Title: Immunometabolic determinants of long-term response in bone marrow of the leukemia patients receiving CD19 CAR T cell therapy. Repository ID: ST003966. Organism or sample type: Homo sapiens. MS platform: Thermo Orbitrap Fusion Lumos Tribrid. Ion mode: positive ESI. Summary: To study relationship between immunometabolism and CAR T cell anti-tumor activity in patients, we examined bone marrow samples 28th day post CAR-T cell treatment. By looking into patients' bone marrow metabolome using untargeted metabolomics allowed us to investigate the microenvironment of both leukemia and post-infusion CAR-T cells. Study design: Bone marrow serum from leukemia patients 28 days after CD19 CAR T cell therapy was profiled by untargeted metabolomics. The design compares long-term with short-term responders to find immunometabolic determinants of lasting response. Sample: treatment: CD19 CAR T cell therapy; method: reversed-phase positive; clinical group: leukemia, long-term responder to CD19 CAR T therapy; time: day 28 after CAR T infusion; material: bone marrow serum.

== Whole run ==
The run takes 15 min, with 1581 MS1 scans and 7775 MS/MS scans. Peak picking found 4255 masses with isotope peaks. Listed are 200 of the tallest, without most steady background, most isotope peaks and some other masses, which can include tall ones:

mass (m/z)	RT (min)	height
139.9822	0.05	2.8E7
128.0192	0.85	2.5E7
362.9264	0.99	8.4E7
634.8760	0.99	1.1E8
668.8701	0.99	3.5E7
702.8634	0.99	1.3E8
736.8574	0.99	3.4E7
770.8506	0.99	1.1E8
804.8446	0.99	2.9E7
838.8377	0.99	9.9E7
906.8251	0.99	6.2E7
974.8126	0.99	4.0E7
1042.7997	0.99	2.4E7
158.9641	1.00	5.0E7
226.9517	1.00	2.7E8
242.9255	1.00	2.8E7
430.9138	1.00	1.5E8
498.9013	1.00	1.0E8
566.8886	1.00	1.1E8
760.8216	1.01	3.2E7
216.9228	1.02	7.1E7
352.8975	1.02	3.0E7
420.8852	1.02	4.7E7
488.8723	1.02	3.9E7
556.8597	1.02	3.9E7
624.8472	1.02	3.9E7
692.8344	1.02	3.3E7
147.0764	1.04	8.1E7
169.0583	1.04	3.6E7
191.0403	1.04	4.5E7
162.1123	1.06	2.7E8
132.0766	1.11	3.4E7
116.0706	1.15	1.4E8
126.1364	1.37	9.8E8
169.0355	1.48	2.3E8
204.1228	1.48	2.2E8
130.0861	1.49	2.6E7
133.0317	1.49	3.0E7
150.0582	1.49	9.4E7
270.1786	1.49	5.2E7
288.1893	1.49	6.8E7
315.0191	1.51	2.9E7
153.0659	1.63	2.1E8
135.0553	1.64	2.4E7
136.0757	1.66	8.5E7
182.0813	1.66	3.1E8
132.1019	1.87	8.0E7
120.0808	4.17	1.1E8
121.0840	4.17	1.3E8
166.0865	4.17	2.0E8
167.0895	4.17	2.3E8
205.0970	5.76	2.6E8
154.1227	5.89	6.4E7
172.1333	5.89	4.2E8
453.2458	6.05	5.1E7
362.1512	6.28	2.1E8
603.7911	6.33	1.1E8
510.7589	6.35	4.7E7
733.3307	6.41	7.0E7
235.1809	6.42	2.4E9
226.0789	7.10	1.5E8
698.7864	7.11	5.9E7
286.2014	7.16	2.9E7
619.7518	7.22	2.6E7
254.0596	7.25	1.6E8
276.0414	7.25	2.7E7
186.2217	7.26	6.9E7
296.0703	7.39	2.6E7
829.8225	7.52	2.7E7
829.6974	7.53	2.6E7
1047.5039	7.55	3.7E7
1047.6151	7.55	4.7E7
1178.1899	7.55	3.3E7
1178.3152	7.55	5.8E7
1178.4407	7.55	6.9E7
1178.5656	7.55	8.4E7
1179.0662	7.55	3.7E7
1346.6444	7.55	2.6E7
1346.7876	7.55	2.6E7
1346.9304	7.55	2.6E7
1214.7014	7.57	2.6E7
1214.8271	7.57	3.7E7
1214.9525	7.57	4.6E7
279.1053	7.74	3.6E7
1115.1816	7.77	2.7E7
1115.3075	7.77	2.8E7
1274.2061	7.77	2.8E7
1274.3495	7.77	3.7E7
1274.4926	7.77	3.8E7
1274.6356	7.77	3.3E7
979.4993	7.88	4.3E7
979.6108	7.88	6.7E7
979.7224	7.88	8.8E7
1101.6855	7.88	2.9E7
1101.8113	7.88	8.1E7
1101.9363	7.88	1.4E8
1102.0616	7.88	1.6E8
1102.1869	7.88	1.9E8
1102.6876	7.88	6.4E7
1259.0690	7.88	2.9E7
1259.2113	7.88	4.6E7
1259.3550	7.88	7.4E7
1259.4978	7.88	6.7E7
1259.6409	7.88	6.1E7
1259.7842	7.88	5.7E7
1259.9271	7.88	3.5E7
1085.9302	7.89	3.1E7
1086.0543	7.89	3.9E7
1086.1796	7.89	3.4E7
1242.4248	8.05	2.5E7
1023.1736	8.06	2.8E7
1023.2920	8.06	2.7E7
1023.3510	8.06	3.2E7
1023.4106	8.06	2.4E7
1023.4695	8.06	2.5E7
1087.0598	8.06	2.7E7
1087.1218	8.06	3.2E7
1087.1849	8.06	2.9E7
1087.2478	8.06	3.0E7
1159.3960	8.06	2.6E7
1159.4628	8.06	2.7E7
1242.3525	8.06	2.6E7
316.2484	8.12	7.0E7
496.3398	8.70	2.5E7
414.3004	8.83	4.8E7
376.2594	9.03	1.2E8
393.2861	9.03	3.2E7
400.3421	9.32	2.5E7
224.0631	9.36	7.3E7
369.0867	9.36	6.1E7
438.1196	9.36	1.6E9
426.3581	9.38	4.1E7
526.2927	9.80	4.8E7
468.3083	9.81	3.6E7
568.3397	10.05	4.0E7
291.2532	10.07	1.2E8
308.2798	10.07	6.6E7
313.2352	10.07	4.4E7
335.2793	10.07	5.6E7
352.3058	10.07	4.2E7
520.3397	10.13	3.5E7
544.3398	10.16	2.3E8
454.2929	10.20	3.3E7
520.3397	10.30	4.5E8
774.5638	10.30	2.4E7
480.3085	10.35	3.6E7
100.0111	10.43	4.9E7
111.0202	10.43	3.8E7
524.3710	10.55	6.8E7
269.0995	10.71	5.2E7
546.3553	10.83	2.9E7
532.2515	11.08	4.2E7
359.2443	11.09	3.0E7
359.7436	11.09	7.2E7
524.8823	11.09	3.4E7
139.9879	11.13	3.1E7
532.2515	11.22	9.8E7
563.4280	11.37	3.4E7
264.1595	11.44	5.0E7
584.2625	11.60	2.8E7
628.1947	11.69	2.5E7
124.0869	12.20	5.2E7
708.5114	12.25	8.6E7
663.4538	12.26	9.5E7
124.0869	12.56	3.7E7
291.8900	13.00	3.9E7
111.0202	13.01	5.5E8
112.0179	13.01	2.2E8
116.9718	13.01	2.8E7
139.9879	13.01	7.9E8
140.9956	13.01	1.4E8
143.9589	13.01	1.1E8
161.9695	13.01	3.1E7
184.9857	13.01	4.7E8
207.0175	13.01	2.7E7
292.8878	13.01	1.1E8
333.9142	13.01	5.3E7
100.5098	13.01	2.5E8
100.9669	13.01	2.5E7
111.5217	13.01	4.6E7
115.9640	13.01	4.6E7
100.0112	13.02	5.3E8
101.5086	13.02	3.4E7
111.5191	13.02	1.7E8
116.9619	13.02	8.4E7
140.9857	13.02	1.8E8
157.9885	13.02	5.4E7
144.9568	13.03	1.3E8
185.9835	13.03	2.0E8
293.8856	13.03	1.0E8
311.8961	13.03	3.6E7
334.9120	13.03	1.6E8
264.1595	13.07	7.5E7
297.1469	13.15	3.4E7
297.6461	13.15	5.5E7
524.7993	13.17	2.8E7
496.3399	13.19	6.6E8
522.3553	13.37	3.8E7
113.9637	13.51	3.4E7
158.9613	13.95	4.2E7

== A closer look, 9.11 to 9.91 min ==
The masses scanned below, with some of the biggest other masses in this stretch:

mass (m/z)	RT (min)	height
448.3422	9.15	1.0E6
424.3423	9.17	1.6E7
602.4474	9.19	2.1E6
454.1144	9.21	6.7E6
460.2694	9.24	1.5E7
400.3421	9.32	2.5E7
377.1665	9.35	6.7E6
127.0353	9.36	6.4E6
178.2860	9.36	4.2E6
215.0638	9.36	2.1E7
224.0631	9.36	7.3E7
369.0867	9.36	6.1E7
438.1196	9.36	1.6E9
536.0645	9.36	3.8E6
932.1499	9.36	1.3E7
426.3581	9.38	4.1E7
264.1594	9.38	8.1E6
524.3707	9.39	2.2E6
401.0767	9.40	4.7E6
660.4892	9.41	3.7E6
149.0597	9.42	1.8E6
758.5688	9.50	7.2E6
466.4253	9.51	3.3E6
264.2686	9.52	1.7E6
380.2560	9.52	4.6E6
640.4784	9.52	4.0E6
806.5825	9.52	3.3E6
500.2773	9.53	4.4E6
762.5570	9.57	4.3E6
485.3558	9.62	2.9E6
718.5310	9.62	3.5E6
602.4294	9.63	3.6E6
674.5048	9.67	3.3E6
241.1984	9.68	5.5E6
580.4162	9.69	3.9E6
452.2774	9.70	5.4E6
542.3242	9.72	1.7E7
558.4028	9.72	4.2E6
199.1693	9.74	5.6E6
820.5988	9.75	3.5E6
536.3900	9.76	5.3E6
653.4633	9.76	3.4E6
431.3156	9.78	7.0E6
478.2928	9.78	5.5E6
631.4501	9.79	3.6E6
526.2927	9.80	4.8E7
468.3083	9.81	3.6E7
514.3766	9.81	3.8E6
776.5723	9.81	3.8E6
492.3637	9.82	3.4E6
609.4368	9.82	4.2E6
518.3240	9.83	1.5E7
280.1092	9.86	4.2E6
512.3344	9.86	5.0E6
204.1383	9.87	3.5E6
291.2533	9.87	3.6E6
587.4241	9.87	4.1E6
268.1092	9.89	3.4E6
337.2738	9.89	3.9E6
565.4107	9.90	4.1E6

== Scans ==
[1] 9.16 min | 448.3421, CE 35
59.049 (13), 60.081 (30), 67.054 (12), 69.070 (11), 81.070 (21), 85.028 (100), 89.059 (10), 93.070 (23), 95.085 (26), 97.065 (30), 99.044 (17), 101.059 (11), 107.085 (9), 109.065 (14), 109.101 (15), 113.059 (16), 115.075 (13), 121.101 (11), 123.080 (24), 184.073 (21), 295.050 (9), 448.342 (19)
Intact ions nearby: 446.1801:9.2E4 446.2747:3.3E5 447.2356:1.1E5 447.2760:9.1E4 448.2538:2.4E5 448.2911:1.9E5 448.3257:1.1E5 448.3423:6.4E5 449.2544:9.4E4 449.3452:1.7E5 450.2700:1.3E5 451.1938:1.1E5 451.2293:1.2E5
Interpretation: The ion is C27H46NO4+.
Assigned peaks: 448.342: C27H46NO4+ (precursor) | 123.080: C8H11O+ | 121.101: C9H13+ | 115.075: C6H11O2+ | 113.059: C6H9O2+ | 109.101: C8H13+ | 109.065: C7H9O+ | 107.085: C8H11+ | 101.059: C5H9O2+ | 99.044: C5H7O2+ | 97.065: C6H9O+ | 95.085: C7H11+ | 93.070: C7H9+ | 85.028: C4H5O2+ | 81.070: C6H9+ | 69.070: C5H9+ | 67.054: C5H7+ | 60.081: C3H10N+ | 59.049: C3H7O+

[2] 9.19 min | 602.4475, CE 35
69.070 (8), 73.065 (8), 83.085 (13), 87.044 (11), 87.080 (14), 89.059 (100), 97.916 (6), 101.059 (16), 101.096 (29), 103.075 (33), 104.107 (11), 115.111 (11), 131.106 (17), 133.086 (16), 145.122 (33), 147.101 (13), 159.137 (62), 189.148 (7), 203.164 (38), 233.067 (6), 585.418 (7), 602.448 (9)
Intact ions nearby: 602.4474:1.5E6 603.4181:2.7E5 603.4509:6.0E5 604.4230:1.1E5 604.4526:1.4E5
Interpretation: Likely formula C29H60O11 ([M+NH4]+, ion C29H64NO11+).
Assigned peaks: 602.448: C29H64NO11+ (precursor) | 585.418: C29H61O11+ | 203.164: C11H23O3+ | 189.148: C10H21O3+ | 159.137: C9H19O2+ | 147.101: C7H15O3+ | 145.122: C8H17O2+ | 133.086: C6H13O3+ | 131.106: C7H15O2+ | 115.111: C7H15O+ | 103.075: C5H11O2+ | 101.096: C6H13O+ | 101.059: C5H9O2+ | 89.059: C4H9O2+ | 87.080: C5H11O+ | 87.044: C4H7O2+ | 83.085: C6H11+ | 73.065: C4H9O+ | 69.070: C5H9+

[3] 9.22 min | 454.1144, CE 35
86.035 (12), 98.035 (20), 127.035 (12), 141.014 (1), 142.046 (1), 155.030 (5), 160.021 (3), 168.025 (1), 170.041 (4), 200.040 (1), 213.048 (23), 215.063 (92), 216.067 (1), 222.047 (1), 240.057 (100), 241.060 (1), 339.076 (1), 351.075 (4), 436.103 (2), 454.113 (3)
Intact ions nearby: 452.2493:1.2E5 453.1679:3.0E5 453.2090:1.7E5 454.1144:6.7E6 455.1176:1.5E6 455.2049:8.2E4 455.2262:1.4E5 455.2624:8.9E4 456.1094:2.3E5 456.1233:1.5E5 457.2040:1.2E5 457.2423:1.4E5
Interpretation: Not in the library, but it fragments like Isavuconazole (CC(c1nc(-c2ccc(C#N)cc2)cs1)C(O)(Cn1cncn1)c1cc(F)ccc1F) offset by +15.9949 = +O. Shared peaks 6, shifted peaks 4. Formula C22H17F2N5O2S, [M+H]+. The scaffold is a hypothesis.
Assigned peaks: 454.113: C22H18F2N5O2S+ (precursor) | 351.075: C20H13F2N2S+ | 170.041: C8H6F2NO+ | 160.021: C9H6NS+ | 155.030: C8H5F2O+ | 142.046: C7H6F2N+ | 127.035: C7H5F2+ | 98.035: C3H4N3O+

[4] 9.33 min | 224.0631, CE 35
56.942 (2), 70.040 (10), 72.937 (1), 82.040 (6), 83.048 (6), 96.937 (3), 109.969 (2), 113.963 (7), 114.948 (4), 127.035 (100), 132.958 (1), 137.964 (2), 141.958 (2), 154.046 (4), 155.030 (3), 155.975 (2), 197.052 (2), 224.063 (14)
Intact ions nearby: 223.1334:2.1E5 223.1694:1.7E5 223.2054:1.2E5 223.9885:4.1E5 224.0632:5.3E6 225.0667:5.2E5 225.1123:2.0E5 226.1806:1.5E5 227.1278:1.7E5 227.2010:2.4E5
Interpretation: The ion is C10H8F2N3O+. Possibly formed in the source.
Assigned peaks: 224.063: C10H8F2N3O+ (precursor) | 154.046: C8H6F2N+ | 127.035: C7H5F2+ | 82.040: C3H4N3+

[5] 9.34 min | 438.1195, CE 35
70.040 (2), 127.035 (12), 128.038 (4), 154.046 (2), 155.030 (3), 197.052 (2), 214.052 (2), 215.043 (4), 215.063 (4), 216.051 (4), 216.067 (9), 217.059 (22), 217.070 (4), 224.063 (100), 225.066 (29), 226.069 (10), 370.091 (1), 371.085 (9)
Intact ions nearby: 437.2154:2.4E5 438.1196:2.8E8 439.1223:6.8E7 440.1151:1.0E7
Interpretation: [M+H]+ of C22H17F2N5OS: Ravuconazole, CC(c1nc(-c2ccc(C#N)cc2)cs1)C(O)(Cn1cncn1)c1ccc(F)cc1F, or an isomer much like it.
Assigned peaks: 224.063: C10H8F2N3O+ | 217.059: C9H11F2N2S+ | 216.067: C10H7FN5+ | 215.043: C9H9F2N2S+ | 127.035: C7H5F2+

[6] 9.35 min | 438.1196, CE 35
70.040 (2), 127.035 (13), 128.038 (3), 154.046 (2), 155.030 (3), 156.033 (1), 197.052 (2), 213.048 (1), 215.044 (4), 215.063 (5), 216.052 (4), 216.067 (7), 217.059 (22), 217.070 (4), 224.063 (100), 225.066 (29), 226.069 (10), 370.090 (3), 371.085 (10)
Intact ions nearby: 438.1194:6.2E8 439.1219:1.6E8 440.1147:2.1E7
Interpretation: [M+H]+ of C22H17F2N5OS: Ravuconazole, CC(c1nc(-c2ccc(C#N)cc2)cs1)C(O)(Cn1cncn1)c1ccc(F)cc1F, or an isomer much like it. Class: Benzene and substituted derivatives.
Assigned peaks: 224.063: C10H8F2N3O+ | 217.059: C9H11F2N2S+ | 216.067: C10H7FN5+ | 215.063: C12H11N2S+ | 215.044: C9H9F2N2S+ | 127.035: C7H5F2+

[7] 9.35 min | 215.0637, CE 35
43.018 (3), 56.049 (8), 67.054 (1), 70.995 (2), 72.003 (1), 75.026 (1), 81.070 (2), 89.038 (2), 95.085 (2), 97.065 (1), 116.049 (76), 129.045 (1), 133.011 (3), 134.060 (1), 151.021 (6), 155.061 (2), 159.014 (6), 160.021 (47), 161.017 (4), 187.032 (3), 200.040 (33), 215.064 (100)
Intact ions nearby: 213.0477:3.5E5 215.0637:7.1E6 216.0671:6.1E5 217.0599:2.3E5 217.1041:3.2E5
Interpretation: The ion is C12H11N2S+. Possibly formed in the source.
Assigned peaks: 215.064: C12H11N2S+ (precursor) | 200.040: C11H8N2S+• | 161.017: C8H5N2S+ | 160.021: C9H6NS+ | 133.011: C8H5S+ | 116.049: C8H6N+ | 56.049: C3H6N+

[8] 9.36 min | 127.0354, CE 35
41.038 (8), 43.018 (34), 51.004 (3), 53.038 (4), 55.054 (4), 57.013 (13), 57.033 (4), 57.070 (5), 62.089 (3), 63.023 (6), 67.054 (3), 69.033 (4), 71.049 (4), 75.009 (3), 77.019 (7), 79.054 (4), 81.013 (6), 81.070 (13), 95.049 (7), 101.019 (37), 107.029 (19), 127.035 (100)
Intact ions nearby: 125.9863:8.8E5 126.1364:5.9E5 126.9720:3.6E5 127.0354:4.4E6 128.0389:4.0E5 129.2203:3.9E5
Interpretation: Elutes with scan 5, whose fragments include this mass, so it may be a piece broken off in the ion source. From this scan alone: The ion is C7H5F2+. Possibly formed in the source.
Assigned peaks: 127.035: C7H5F2+ (precursor) | 107.029: C7H4F+ | 101.019: C5H3F2+ | 81.013: C5H2F+ | 77.019: C3H3F2+ | 63.023: C5H3+ | 57.013: C3H2F+ | 53.038: C4H5+ | 51.004: CHF2+ | 41.038: C3H5+

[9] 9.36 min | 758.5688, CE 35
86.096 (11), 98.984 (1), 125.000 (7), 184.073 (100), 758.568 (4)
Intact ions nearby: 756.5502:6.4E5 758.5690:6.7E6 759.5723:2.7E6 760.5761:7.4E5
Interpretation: Lipid PC 34:2 (C42H80NO8P, [M+H]+); chains and positions are not fixed.
Assigned peaks: 758.568: C42H81NO8P+ (precursor) | 184.073: C5H15NO4P+ | 125.000: C2H6O4P+ | 86.096: C5H12N+

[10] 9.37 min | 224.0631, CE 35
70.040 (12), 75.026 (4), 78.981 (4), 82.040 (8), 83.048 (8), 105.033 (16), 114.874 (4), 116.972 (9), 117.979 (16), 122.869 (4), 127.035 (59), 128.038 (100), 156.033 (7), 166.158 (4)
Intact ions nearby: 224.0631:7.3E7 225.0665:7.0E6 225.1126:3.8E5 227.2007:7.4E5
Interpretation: Comes out with scan 5, whose fragments include this mass, so it may be a piece formed before the scan. Going by this scan only: The ion is C10H8F2N3O+. Possibly formed in the source.
Assigned peaks: 128.038: C5H5FN2O+• | 127.035: C7H5F2+ | 105.033: C7H5O+ | 82.040: C3H4N3+

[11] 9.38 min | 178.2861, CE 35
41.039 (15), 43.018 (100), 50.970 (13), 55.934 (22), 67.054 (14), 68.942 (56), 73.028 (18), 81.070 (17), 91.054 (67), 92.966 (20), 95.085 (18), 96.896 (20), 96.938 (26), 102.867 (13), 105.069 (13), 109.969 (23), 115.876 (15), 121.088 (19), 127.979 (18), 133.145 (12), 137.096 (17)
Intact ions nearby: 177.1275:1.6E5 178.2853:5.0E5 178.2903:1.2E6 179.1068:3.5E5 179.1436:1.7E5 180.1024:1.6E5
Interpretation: Unassigned. The spectrum may be mixed.

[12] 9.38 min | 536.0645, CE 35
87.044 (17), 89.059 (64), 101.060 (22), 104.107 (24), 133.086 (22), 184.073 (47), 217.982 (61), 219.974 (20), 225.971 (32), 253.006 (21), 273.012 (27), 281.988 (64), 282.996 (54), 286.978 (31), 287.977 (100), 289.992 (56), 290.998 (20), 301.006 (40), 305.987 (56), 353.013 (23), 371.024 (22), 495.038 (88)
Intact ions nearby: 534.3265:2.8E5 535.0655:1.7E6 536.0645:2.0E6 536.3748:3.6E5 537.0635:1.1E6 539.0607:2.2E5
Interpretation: Low-mass fragments fit 133.086 C6H13O3+, 104.107 C5H14NO+, 101.060 C5H9O2+, 89.059 C4H9O2+, 87.044 C4H7O2+.

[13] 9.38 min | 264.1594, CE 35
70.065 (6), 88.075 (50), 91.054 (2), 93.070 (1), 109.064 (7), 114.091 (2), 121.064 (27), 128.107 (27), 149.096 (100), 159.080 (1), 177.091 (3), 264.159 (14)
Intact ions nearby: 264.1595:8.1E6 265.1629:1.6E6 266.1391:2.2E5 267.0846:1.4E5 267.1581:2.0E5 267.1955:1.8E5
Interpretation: The ion is C15H22NO3+.
Assigned peaks: 264.159: C15H22NO3+ (precursor) | 149.096: C10H13O+ | 128.107: C7H14NO+ | 121.064: C8H9O+ | 109.064: C7H9O+ | 88.075: C4H10NO+ | 70.065: C4H8N+

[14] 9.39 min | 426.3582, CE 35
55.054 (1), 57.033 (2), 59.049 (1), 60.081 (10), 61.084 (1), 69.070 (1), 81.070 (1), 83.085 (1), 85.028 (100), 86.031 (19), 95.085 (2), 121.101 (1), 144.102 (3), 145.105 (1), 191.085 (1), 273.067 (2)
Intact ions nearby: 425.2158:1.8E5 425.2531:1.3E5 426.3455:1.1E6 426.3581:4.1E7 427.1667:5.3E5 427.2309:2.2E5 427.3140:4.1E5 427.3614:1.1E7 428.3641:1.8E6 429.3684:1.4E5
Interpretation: The ion is C25H48NO4+.
Assigned peaks: 85.028: C4H5O2+ | 60.081: C3H10N+

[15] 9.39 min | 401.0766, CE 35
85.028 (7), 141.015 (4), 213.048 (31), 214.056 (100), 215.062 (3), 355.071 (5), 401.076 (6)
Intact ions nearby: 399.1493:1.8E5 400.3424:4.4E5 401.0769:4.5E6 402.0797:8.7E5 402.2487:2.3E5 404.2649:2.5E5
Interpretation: Candidate ion formulas, none certain: C20H15F2N2O3S+, score 0.50; C17H16F3N2O4S+, score 0.26. If right, neutral C20H14F2N2O3S, [M+H]+. Under C20H15F2N2O3S+: assigned product ions: 355.071 C19H13F2N2OS+, 85.028 C4H5O2+.

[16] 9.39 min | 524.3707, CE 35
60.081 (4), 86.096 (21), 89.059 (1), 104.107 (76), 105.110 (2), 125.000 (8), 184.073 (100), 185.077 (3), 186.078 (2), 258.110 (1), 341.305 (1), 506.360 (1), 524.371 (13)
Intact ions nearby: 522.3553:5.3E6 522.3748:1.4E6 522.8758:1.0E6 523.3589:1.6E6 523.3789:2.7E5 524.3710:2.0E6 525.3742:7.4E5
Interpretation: lysophosphatidylcholine; LPC 18:0; C26H54NO7P; [M+H]+.
Assigned peaks: 524.371: C26H55NO7P+ (precursor) | 184.073: C5H15NO4P+ | 125.000: C2H6O4P+ | 104.107: C5H14NO+ | 86.096: C5H12N+

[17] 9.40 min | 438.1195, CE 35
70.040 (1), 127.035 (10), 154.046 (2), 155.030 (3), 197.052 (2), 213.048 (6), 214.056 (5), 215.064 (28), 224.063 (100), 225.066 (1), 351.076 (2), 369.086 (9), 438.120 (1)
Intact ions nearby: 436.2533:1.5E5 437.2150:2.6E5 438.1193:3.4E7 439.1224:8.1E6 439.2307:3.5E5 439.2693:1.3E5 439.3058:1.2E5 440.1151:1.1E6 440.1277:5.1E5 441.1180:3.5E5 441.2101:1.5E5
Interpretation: [M+H]+ of Isavuconazole (C22H17F2N5OS); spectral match. CC(c1nc(-c2ccc(C#N)cc2)cs1)C(O)(Cn1cncn1)c1cc(F)ccc1F The spectrum does not separate it from Ravuconazole (CC(c1nc(-c2ccc(C#N)cc2)cs1)C(O)(Cn1cncn1)c1ccc(F)cc1F).
Assigned peaks: 438.120: C22H18F2N5OS+ (precursor) | 369.086: C20H15F2N2OS+ | 351.076: C20H13F2N2S+ | 224.063: C10H8F2N3O+ | 197.052: C9H7F2N2O+ | 155.030: C8H5F2O+ | 154.046: C8H6F2N+ | 127.035: C7H5F2+

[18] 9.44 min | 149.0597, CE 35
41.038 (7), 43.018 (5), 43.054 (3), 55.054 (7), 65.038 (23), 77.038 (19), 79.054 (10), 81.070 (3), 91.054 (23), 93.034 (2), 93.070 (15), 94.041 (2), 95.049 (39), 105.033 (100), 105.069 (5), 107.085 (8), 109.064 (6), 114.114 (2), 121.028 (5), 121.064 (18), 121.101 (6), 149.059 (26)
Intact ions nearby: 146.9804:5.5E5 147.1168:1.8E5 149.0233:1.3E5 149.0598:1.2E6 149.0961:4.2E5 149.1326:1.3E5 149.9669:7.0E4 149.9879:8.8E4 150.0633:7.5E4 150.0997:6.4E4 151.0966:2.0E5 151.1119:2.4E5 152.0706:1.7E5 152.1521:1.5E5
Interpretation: The ion is C9H9O2+.
Assigned peaks: 149.059: C9H9O2+ (precursor) | 121.064: C8H9O+ | 121.028: C7H5O2+ | 105.069: C8H9+ | 105.033: C7H5O+ | 95.049: C6H7O+ | 93.070: C7H9+ | 91.054: C7H7+ | 79.054: C6H7+ | 77.038: C6H5+ | 65.038: C5H5+ | 43.018: C2H3O+ | 41.038: C3H5+

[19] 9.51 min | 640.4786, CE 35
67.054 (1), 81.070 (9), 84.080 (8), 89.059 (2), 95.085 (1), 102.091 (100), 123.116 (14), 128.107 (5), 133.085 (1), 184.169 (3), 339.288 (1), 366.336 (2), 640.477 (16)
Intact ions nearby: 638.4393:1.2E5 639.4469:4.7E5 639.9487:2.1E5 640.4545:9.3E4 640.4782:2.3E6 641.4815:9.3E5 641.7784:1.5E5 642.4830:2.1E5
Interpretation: Formula only (level 4): ion C36H66NO8+; adduct uncertain.
Assigned peaks: 640.477: C36H66NO8+ (precursor) | 128.107: C7H14NO+ | 123.116: C9H15+ | 102.091: C5H12NO+ | 84.080: C5H10N+ | 81.070: C6H9+

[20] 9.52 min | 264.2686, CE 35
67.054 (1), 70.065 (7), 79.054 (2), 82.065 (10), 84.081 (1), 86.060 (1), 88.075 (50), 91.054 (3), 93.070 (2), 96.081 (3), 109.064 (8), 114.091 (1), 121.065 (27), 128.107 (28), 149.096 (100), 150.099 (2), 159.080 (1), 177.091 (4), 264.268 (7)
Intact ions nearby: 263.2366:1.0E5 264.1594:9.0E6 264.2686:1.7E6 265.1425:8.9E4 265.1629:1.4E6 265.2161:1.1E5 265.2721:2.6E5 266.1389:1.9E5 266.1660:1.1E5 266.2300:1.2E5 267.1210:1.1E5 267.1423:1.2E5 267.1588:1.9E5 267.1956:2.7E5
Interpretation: Low-mass fragments fit 82.065 C5H8N+, 70.065 C4H8N+. The spectrum may be mixed.

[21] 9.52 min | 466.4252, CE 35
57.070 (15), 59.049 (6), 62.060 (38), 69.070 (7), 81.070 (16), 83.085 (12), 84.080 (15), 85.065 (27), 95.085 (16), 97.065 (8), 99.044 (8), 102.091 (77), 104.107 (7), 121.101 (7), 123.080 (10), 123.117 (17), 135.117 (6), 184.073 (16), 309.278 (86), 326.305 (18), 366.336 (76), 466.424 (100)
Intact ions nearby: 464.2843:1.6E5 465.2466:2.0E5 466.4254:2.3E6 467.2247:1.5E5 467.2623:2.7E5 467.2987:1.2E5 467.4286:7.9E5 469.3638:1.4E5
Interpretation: The ion is C29H56NO3+.
Assigned peaks: 466.424: C29H56NO3+ (precursor) | 366.336: C23H44NO2+ | 309.278: C20H37O2+ | 135.117: C10H15+ | 123.117: C9H15+ | 123.080: C8H11O+ | 121.101: C9H13+ | 104.107: C5H14NO+ | 102.091: C5H12NO+ | 99.044: C5H7O2+ | 97.065: C6H9O+ | 95.085: C7H11+ | 85.065: C5H9O+ | 84.080: C5H10N+ | 83.085: C6H11+ | 81.070: C6H9+ | 69.070: C5H9+ | 62.060: C2H8NO+ | 59.049: C3H7O+ | 57.070: C4H9+

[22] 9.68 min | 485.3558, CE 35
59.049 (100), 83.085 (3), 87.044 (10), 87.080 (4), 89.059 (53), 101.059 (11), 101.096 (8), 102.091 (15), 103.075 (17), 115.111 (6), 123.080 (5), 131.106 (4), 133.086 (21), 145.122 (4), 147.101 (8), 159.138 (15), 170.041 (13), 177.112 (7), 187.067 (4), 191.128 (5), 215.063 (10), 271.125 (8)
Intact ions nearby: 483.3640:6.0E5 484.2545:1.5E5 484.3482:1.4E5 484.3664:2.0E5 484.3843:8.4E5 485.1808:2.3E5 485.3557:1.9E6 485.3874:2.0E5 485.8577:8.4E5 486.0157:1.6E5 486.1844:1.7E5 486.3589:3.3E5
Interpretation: Low-mass fragments fit 159.138 C9H19O2+, 147.101 C7H15O3+, 133.086 C6H13O3+, 115.111 C7H15O+, 103.075 C5H11O2+, 102.091 C5H12NO+, 101.096 C6H13O+, 101.059 C5H9O2+, 89.059 C4H9O2+, 87.044 C4H7O2+, 59.049 C3H7O+.

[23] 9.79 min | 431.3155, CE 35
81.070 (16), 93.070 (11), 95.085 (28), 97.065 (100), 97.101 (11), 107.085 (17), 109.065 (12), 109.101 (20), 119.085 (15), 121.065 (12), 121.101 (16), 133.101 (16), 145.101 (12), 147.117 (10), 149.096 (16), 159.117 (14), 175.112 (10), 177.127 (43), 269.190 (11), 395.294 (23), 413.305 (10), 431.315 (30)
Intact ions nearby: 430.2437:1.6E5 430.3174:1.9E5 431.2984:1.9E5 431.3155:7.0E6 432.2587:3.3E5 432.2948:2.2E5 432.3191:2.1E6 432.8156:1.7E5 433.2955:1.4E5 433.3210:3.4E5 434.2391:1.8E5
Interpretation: CC(CCCC(C)C1CCC2C3C(O)CC4=CC(=O)CCC4(C)C3CCC12C)C(=O)O; C27H42O4, [M+H]+. No standard was run. Class: Steroids and steroid derivatives.
Assigned peaks: 431.315: C27H43O4+ (precursor) | 413.305: C27H41O3+ | 395.294: C27H39O2+ | 269.190: C19H25O+ | 177.127: C12H17O+ | 175.112: C12H15O+ | 159.117: C12H15+ | 149.096: C10H13O+ | 147.117: C11H15+ | 145.101: C11H13+ | 133.101: C10H13+ | 121.101: C9H13+ | 121.065: C8H9O+ | 119.085: C9H11+ | 109.101: C8H13+ | 109.065: C7H9O+ | 107.085: C8H11+ | 97.101: C7H13+ | 97.065: C6H9O+ | 95.085: C7H11+ | 93.070: C7H9+ | 81.070: C6H9+
Structure candidates for C27H42O4 [M+H]+, most likely first: 0.95 CC(CCCC(C)C1CCC2C3C(O)CC4=CC(=O)CCC4(C)C3CCC12C)C(=O)O | 0.05 not listed

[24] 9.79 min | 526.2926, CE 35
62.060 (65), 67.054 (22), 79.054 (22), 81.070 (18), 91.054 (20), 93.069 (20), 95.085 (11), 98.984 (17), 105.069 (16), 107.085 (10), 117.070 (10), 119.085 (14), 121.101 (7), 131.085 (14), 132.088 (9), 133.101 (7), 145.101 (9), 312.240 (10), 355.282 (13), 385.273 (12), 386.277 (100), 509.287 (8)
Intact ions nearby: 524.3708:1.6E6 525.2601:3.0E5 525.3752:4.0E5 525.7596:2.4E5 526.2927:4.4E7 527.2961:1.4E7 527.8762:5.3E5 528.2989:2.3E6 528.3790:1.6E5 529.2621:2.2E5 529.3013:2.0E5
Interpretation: Ion formula probably C27H45NO7P+.
Assigned peaks: 385.273: C25H37O3+ | 145.101: C11H13+ | 133.101: C10H13+ | 131.085: C10H11+ | 121.101: C9H13+ | 119.085: C9H11+ | 117.070: C9H9+ | 107.085: C8H11+ | 105.069: C8H9+ | 98.984: H4O4P+ | 95.085: C7H11+ | 93.069: C7H9+ | 91.054: C7H7+ | 81.070: C6H9+ | 79.054: C6H7+ | 67.054: C5H7+ | 62.060: C2H8NO+

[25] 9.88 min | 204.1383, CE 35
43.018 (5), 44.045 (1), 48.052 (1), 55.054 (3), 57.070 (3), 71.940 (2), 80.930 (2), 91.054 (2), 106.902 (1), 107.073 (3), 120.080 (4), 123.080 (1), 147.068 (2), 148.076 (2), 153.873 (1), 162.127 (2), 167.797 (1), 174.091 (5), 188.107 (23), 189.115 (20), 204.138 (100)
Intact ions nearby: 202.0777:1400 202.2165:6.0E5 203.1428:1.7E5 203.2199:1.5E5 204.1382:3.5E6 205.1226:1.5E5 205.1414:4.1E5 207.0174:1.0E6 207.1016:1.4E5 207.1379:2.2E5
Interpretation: Likely formula C13H17NO ([M+H]+, ion C13H18NO+).
Assigned peaks: 204.138: C13H18NO+ (precursor) | 189.115: C12H15NO+• | 188.107: C12H14NO+ | 174.091: C11H12NO+ | 162.127: C11H16N+ | 148.076: C9H10NO+ | 123.080: C8H11O+ | 120.080: C8H10N+ | 107.073: C7H9N+• | 91.054: C7H7+ | 57.070: C4H9+ | 55.054: C4H7+ | 43.018: C2H3O+

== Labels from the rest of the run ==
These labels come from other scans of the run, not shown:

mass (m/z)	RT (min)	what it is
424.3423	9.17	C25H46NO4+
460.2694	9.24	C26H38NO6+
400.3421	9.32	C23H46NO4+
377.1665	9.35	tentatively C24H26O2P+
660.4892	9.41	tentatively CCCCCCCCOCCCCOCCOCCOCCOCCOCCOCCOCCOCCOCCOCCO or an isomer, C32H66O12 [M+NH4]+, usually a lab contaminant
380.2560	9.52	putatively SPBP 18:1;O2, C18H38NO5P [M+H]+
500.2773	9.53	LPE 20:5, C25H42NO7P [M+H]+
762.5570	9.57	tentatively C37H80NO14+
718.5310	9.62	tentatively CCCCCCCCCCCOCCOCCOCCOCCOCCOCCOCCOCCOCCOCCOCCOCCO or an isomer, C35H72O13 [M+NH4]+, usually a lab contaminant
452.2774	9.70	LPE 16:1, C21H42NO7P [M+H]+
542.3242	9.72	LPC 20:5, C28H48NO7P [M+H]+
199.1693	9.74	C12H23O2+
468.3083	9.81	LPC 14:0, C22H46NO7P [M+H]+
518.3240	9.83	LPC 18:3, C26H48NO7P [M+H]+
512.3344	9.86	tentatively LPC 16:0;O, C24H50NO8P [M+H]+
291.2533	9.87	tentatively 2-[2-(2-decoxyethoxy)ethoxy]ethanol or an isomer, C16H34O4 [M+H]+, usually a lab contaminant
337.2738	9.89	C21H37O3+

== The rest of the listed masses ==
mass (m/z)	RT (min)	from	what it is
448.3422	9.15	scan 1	C27H46NO4+
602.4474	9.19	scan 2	probably C29H60O11 [M+NH4]+
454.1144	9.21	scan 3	probably C22H17F2N5O2S [M+H]+
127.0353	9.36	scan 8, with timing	C7H5F2+, probably an in-source fragment of the molecule that gives 438.1196 (Ravuconazole or an isomer)
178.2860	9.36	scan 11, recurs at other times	unlabelled (perhaps background, or a peak's tail)
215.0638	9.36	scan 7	C12H11N2S+
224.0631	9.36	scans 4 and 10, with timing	C10H8F2N3O+, probably an in-source fragment of the molecule that gives 438.1196 (Ravuconazole or an isomer)
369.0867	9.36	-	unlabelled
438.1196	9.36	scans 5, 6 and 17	Ravuconazole or an isomer, C22H17F2N5OS [M+H]+
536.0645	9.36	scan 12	unlabelled
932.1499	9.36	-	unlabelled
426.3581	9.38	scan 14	C25H48NO4+
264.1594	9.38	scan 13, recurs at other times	C15H22NO3+ (perhaps background, or a peak's tail)
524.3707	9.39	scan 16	LPC 18:0, C26H54NO7P [M+H]+
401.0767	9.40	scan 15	unlabelled
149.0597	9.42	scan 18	C9H9O2+
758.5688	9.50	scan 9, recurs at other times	PC 34:2, C42H80NO8P [M+H]+ (perhaps background, or a peak's tail)
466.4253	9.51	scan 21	C29H56NO3+
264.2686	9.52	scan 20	unlabelled
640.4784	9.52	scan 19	C36H66NO8+
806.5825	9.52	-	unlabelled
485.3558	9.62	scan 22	unlabelled
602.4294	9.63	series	likely an ethoxylated polymer, in a series 44.026 Da apart in neutral mass
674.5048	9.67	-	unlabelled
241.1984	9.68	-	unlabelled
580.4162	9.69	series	likely an ethoxylated polymer, in a series 44.026 Da apart in neutral mass
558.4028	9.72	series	likely an ethoxylated polymer, in a series 44.026 Da apart in neutral mass
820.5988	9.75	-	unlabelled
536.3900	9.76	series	likely an ethoxylated polymer, in a series 44.026 Da apart in neutral mass
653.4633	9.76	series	likely an ethoxylated polymer, in a series 44.026 Da apart in neutral mass
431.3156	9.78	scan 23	CC(CCCC(C)C1CCC2C3C(O)CC4=CC(=O)CCC4(C)C3CCC12C)C(=O)O, C27H42O4 [M+H]+
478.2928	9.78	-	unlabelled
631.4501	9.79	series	likely an ethoxylated polymer, in a series 44.026 Da apart in neutral mass
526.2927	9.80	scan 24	tentatively C27H45NO7P+
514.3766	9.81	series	likely an ethoxylated polymer, in a series 44.026 Da apart in neutral mass
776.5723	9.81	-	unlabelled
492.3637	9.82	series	likely an ethoxylated polymer, in a series 44.026 Da apart in neutral mass
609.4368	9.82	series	likely an ethoxylated polymer, in a series 44.026 Da apart in neutral mass
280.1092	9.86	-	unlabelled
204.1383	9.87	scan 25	probably C13H17NO [M+H]+
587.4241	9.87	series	likely an ethoxylated polymer, in a series 44.026 Da apart in neutral mass
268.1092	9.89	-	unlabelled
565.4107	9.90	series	likely an ethoxylated polymer, in a series 44.026 Da apart in neutral mass

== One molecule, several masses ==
- At 9.36 min, 3 masses probably come from one molecule, Ravuconazole or an isomer (C22H17F2N5OS): 438.1196 [M+H]+, 127.0353 fragment and 224.0631 fragment.